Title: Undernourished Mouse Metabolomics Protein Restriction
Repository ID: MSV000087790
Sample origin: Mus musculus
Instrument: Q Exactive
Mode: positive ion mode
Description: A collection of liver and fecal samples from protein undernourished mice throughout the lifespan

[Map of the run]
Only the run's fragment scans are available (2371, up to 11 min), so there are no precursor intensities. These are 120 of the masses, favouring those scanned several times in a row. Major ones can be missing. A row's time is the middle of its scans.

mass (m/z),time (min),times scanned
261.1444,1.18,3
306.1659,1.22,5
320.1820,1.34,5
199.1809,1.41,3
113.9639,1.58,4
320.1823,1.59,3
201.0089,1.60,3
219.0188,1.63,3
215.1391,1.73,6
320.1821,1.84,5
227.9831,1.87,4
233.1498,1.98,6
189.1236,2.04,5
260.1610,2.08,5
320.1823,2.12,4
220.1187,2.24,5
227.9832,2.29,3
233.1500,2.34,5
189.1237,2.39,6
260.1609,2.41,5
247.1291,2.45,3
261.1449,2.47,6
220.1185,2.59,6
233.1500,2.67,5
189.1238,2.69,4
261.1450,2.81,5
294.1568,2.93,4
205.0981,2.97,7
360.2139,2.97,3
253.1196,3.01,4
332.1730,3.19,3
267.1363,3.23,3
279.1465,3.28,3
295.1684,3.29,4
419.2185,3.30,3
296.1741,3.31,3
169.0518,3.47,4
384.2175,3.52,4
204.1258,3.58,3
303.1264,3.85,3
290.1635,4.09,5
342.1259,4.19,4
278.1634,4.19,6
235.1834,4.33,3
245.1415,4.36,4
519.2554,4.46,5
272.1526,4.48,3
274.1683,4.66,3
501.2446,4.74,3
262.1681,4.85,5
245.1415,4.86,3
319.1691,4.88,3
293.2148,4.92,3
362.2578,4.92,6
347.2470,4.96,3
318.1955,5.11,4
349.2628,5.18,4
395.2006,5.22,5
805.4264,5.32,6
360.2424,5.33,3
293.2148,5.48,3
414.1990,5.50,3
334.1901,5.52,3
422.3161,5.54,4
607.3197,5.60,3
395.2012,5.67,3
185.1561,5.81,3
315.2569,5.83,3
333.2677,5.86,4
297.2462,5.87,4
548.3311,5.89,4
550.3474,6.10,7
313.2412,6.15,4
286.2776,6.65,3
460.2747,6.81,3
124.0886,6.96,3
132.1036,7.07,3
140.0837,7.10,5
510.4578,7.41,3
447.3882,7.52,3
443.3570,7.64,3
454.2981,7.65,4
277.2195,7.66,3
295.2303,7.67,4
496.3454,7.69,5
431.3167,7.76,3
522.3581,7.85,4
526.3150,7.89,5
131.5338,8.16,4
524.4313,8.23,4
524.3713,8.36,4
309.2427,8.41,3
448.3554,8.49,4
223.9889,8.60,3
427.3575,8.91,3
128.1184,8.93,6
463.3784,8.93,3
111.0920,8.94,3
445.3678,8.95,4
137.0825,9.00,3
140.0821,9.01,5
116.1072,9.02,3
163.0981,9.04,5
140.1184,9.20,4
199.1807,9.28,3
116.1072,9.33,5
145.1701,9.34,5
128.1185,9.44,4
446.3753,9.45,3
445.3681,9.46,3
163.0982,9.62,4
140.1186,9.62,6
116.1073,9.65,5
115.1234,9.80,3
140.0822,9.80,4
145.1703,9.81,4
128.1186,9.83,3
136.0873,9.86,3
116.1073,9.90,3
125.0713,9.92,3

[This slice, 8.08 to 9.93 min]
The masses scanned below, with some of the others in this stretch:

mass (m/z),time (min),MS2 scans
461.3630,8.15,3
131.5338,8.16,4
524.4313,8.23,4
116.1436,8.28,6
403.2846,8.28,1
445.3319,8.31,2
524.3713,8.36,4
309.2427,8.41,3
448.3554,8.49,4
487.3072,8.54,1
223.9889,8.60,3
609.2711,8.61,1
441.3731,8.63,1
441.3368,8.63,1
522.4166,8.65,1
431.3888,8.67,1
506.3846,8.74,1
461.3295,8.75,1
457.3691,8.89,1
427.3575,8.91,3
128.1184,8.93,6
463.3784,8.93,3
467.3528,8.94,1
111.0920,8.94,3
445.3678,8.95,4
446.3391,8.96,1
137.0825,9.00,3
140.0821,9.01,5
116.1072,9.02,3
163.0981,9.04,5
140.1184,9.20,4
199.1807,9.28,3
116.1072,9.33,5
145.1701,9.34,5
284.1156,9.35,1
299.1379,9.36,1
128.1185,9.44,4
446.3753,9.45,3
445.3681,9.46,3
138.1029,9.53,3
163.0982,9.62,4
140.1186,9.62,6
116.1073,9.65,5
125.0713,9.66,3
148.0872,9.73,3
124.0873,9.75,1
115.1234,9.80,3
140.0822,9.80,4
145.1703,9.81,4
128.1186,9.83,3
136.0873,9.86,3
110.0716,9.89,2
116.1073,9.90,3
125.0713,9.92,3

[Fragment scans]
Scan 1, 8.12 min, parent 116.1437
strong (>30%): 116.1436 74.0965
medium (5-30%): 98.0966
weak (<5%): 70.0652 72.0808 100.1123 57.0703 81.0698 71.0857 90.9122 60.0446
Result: Ion C7H18N+, likely [M+H]+ of C7H17N; structure open. Class: Organonitrogen compounds.
Ranked candidates for C7H17N [M+H]+:
- N,N-diethylpropan-2-amine, CCN(CC)C(C)C: 0.10
- CCCN(CC)CC: 0.06
- other: 0.84
Peaks:
- 72.0808 C4H10N+
- 74.0965 C4H12N+
- 100.1123 C6H14N+
- 116.1436 C7H18N+ (precursor)

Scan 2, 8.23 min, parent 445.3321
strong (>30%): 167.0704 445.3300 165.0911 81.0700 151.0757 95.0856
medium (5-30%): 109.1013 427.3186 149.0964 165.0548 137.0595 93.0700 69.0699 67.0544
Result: Ion formula C28H45O4+; adduct and structure open.
Peaks:
- 67.0544 C5H7+
- 69.0699 C5H9+
- 81.0700 C6H9+
- 93.0700 C7H9+
- 95.0856 C7H11+
- 109.1013 C8H13+
- 137.0595 C8H9O2+
- 149.0964 C10H13O+
- 151.0757 C9H11O2+
- 165.0548 C9H9O3+
- 165.0911 C10H13O2+
- 167.0704 C9H11O3+
- 427.3186 C28H43O3+
- 445.3300 C28H45O4+ (precursor)

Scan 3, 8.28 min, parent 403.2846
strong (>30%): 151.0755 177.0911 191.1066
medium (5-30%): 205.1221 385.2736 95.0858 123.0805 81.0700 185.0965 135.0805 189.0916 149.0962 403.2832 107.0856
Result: Ion formula C25H39O4+; adduct and structure open.
Peaks:
- 81.0700 C6H9+
- 95.0858 C7H11+
- 107.0856 C8H11+
- 123.0805 C8H11O+
- 135.0805 C9H11O+
- 149.0962 C10H13O+
- 151.0755 C9H11O2+
- 177.0911 C11H13O2+
- 185.0965 C13H13O+
- 189.0916 C12H13O2+
- 191.1066 C12H15O2+
- 205.1221 C13H17O2+
- 385.2736 C25H37O3+
- 403.2832 C25H39O4+ (precursor)

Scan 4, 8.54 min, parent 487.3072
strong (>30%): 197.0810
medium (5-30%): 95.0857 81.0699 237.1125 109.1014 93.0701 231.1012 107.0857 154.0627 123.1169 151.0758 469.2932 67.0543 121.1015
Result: Ion formula C29H43O6+; adduct and structure open. Class: Prenol lipids.
Peaks:
- 67.0543 C5H7+
- 81.0699 C6H9+
- 93.0701 C7H9+
- 95.0857 C7H11+
- 107.0857 C8H11+
- 109.1014 C8H13+
- 121.1015 C9H13+
- 123.1169 C9H15+
- 151.0758 C9H11O2+
- 197.0810 C10H13O4+
- 231.1012 C14H15O3+
- 237.1125 C13H17O4+
- 469.2932 C29H41O5+

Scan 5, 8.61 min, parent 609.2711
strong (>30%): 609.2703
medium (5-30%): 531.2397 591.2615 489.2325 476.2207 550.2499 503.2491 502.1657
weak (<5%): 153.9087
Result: Ion formula probably C35H37N4O6+.
Peaks:
- 489.2325 C33H31NO3+•
- 502.1657 C32H24NO5+
- 503.2491 C34H33NO3+•
- 531.2397 C33H31N4O3+
- 550.2499 C34H34N2O5+•
- 591.2615 C35H35N4O5+
- 609.2703 C35H37N4O6+ (precursor)

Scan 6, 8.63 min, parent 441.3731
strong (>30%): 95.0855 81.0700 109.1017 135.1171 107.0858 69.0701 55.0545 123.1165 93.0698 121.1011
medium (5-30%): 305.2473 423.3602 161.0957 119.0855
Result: Ion formula C30H49O2+; adduct and structure open.
Peaks:
- 55.0545 C4H7+
- 69.0701 C5H9+
- 81.0700 C6H9+
- 93.0698 C7H9+
- 95.0855 C7H11+
- 107.0858 C8H11+
- 109.1017 C8H13+
- 119.0855 C9H11+
- 121.1011 C9H13+
- 123.1165 C9H15+
- 135.1171 C10H15+
- 161.0957 C11H13O+
- 305.2473 C20H33O2+
- 423.3602 C30H47O+

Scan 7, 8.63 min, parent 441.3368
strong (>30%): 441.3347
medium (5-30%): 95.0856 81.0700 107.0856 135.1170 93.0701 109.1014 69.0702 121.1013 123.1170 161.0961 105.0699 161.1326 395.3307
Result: Ion formula C29H45O3+; adduct and structure open.
Peaks:
- 69.0702 C5H9+
- 81.0700 C6H9+
- 93.0701 C7H9+
- 95.0856 C7H11+
- 105.0699 C8H9+
- 107.0856 C8H11+
- 109.1014 C8H13+
- 121.1013 C9H13+
- 123.1170 C9H15+
- 135.1170 C10H15+
- 161.0961 C11H13O+
- 161.1326 C12H17+
- 395.3307 C28H43O+
- 441.3347 C29H45O3+ (precursor)

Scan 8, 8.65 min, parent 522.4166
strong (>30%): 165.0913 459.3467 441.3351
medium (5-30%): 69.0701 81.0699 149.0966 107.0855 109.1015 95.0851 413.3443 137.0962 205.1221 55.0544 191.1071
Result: Ion C31H56NO5+, likely [M+NH4]+ of C31H52O5; structure open. Class: Prenol lipids.
Peaks:
- 55.0544 C4H7+
- 69.0701 C5H9+
- 81.0699 C6H9+
- 95.0851 C7H11+
- 107.0855 C8H11+
- 109.1015 C8H13+
- 137.0962 C9H13O+
- 149.0966 C10H13O+
- 165.0913 C10H13O2+
- 191.1071 C12H15O2+
- 205.1221 C13H17O2+
- 413.3443 C28H45O2+
- 441.3351 C29H45O3+
- 459.3467 C29H47O4+

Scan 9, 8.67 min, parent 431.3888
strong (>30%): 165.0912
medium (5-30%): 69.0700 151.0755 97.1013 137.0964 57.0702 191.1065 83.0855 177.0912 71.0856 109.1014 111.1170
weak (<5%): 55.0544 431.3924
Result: Formula C29H50O2, ion [M+H]+. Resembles alpha-Tocopherol (Cc1c(C)c2c(c(C)c1O)CCC(C)(CCCC(C)CCCC(C)CCCC(C)C)O2) but not peak for peak; possibly an isomer. The spectrum does not place double bonds or branches.
Peaks:
- 57.0702 C4H9+
- 71.0856 C5H11+
- 83.0855 C6H11+
- 97.1013 C7H13+
- 111.1170 C8H15+
- 165.0912 C10H13O2+
- 431.3924 C29H51O2+ (precursor)

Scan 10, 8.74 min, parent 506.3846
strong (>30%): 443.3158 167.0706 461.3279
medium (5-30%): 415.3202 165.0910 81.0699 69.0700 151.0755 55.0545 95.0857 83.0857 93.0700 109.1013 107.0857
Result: Ion formula C30H52NO5+; adduct and structure open.
Peaks:
- 55.0545 C4H7+
- 69.0700 C5H9+
- 81.0699 C6H9+
- 83.0857 C6H11+
- 93.0700 C7H9+
- 95.0857 C7H11+
- 107.0857 C8H11+
- 109.1013 C8H13+
- 151.0755 C9H11O2+
- 165.0910 C10H13O2+
- 167.0706 C9H11O3+
- 415.3202 C27H43O3+
- 443.3158 C28H43O4+
- 461.3279 C28H45O5+

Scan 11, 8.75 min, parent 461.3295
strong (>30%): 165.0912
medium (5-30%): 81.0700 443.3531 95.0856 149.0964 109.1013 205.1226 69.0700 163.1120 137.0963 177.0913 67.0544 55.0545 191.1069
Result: Ion formula C28H45O5+; adduct and structure open.
Ranked candidates for C28H44O5 [M+H]+:
- Cc1c(C)c2c(c(C)c1OC(=O)CCC(=O)O)CCC(C)(CCCC(C)CCCC(C)C)O2: 0.10
- Cc1c(C)c2c(c(C)c1O)CCC(C)(CCCC(C)CCCC(C)CCCC(=O)C(=O)O)O2 (in silico): 0.04
- Cc1c(C)c(C(CC(=O)O)C(=O)O)c(C)c2c1OC(C)(CCCC(C)CCCC(C)C)CC2: 0.04
- other: 0.82
Peaks:
- 55.0545 C4H7+
- 67.0544 C5H7+
- 69.0700 C5H9+
- 81.0700 C6H9+
- 95.0856 C7H11+
- 109.1013 C8H13+
- 137.0963 C9H13O+
- 149.0964 C10H13O+
- 163.1120 C11H15O+
- 165.0912 C10H13O2+
- 177.0913 C11H13O2+
- 191.1069 C12H15O2+
- 205.1226 C13H17O2+

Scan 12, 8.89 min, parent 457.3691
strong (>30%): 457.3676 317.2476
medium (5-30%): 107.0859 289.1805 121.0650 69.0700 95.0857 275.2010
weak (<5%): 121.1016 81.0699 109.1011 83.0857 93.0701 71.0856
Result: Ion formula C30H49O3+; adduct and structure open.
Peaks:
- 69.0700 C5H9+
- 71.0856 C5H11+
- 81.0699 C6H9+
- 83.0857 C6H11+
- 93.0701 C7H9+
- 95.0857 C7H11+
- 107.0859 C8H11+
- 109.1011 C8H13+
- 121.0650 C8H9O+
- 121.1016 C9H13+
- 275.2010 C18H27O2+
- 289.1805 C18H25O3+
- 317.2476 C21H33O2+
- 457.3676 C30H49O3+ (precursor)

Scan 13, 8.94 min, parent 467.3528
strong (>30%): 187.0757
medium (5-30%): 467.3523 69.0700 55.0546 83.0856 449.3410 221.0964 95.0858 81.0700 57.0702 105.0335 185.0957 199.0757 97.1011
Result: Ion formula C31H47O3+; adduct and structure open.
Peaks:
- 55.0546 C4H7+
- 57.0702 C4H9+
- 69.0700 C5H9+
- 81.0700 C6H9+
- 83.0856 C6H11+
- 95.0858 C7H11+
- 97.1011 C7H13+
- 105.0335 C7H5O+
- 185.0957 C13H13O+
- 187.0757 C12H11O2+
- 199.0757 C13H11O2+
- 221.0964 C16H13O+
- 449.3410 C31H45O2+
- 467.3523 C31H47O3+ (precursor)

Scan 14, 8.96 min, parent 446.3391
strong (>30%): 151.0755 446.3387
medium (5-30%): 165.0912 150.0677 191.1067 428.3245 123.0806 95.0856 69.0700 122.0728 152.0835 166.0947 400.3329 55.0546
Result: Formula C26H43N3O3 ([M+H]+), rings plus double bonds: 7. No structure assigned.
Peaks:
- 55.0546 C4H7+
- 69.0700 C5H9+
- 95.0856 C7H11+
- 123.0806 C8H11O+
- 150.0677 C9H10O2+•
- 151.0755 C9H11O2+
- 165.0912 C10H13O2+
- 191.1067 C12H15O2+
- 400.3329 C25H42N3O+
- 428.3245 C26H42N3O2+
- 446.3387 C26H44N3O3+ (precursor)

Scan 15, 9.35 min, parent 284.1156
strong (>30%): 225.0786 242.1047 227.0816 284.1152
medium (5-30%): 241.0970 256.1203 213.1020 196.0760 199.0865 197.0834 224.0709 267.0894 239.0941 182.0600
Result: Ion C14H14N5O2+, likely [M+H]+ of C14H13N5O2; structure open.
Peaks:
- 182.0600 C12H8NO+
- 199.0865 C12H11N2O+
- 213.1020 C13H13N2O+
- 227.0816 C13H11N2O2+
- 239.0941 C13H11N4O+
- 242.1047 C12H12N5O+
- 256.1203 C13H14N5O+
- 267.0894 C14H11N4O2+
- 284.1152 C14H14N5O2+ (precursor)

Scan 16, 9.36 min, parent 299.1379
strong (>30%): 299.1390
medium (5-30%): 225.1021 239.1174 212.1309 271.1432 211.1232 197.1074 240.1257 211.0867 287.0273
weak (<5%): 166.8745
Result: Ion C17H19N2O3+, likely [M+H]+ of C17H18N2O3; structure open.
Peaks:
- 197.1074 C13H13N2+
- 211.0867 C13H11N2O+
- 211.1232 C14H15N2+
- 212.1309 C14H16N2+•
- 225.1021 C14H13N2O+
- 239.1174 C15H15N2O+
- 240.1257 C15H16N2O+•
- 271.1432 C16H19N2O2+
- 299.1390 C17H19N2O3+ (precursor)

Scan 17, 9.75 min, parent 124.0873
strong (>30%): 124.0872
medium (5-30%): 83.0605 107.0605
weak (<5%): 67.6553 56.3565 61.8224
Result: Ion formula C6H10N3+; adduct and structure open. This scan alone may not settle the call.
Peaks:
- 83.0605 C4H7N2+
- 107.0605 C6H7N2+
- 124.0872 C6H10N3+ (precursor)

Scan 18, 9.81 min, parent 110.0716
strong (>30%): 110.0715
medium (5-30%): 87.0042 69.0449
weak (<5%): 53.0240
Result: Ion formula C5H8N3+; adduct and structure open.

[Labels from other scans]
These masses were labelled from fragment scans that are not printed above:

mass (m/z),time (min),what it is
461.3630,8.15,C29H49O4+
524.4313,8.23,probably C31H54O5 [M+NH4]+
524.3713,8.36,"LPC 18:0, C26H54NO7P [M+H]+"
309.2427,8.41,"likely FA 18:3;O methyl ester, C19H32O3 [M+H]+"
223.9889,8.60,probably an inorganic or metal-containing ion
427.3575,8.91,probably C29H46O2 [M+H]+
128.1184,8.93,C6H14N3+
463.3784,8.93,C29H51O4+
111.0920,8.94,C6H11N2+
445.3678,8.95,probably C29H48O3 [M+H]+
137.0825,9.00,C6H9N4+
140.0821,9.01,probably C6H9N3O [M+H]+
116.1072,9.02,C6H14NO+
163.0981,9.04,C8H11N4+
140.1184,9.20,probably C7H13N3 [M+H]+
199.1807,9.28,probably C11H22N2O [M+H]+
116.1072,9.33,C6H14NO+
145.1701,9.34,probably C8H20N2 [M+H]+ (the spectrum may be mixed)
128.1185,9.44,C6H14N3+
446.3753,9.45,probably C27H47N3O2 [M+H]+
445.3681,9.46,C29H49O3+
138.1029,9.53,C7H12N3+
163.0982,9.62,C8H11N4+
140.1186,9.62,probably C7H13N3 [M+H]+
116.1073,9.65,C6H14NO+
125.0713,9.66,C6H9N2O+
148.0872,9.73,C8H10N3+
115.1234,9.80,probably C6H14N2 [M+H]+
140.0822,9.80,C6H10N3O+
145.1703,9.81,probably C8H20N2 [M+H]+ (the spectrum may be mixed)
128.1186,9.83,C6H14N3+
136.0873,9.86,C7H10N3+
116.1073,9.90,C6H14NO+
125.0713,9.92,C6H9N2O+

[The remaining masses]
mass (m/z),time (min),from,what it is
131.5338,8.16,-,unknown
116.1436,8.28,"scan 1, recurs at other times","probably C7H17N [M+H]+ (perhaps background, or a peak's tail)"
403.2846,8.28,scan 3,C25H39O4+
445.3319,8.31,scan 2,C28H45O4+
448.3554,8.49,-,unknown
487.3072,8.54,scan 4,C29H43O6+
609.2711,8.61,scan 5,tentatively C35H37N4O6+
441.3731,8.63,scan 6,C30H49O2+
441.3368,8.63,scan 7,C29H45O3+
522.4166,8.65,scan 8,probably C31H52O5 [M+NH4]+
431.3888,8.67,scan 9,"tentatively alpha-Tocopherol or an isomer, C29H50O2 [M+H]+"
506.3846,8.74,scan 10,C30H52NO5+
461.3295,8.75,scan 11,C28H45O5+
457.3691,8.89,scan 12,C30H49O3+
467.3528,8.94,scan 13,C31H47O3+
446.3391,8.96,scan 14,probably C26H43N3O3 [M+H]+
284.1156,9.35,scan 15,probably C14H13N5O2 [M+H]+
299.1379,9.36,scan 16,probably C17H18N2O3 [M+H]+
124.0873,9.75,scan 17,probably C6H10N3+
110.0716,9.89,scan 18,probably C5H8N3+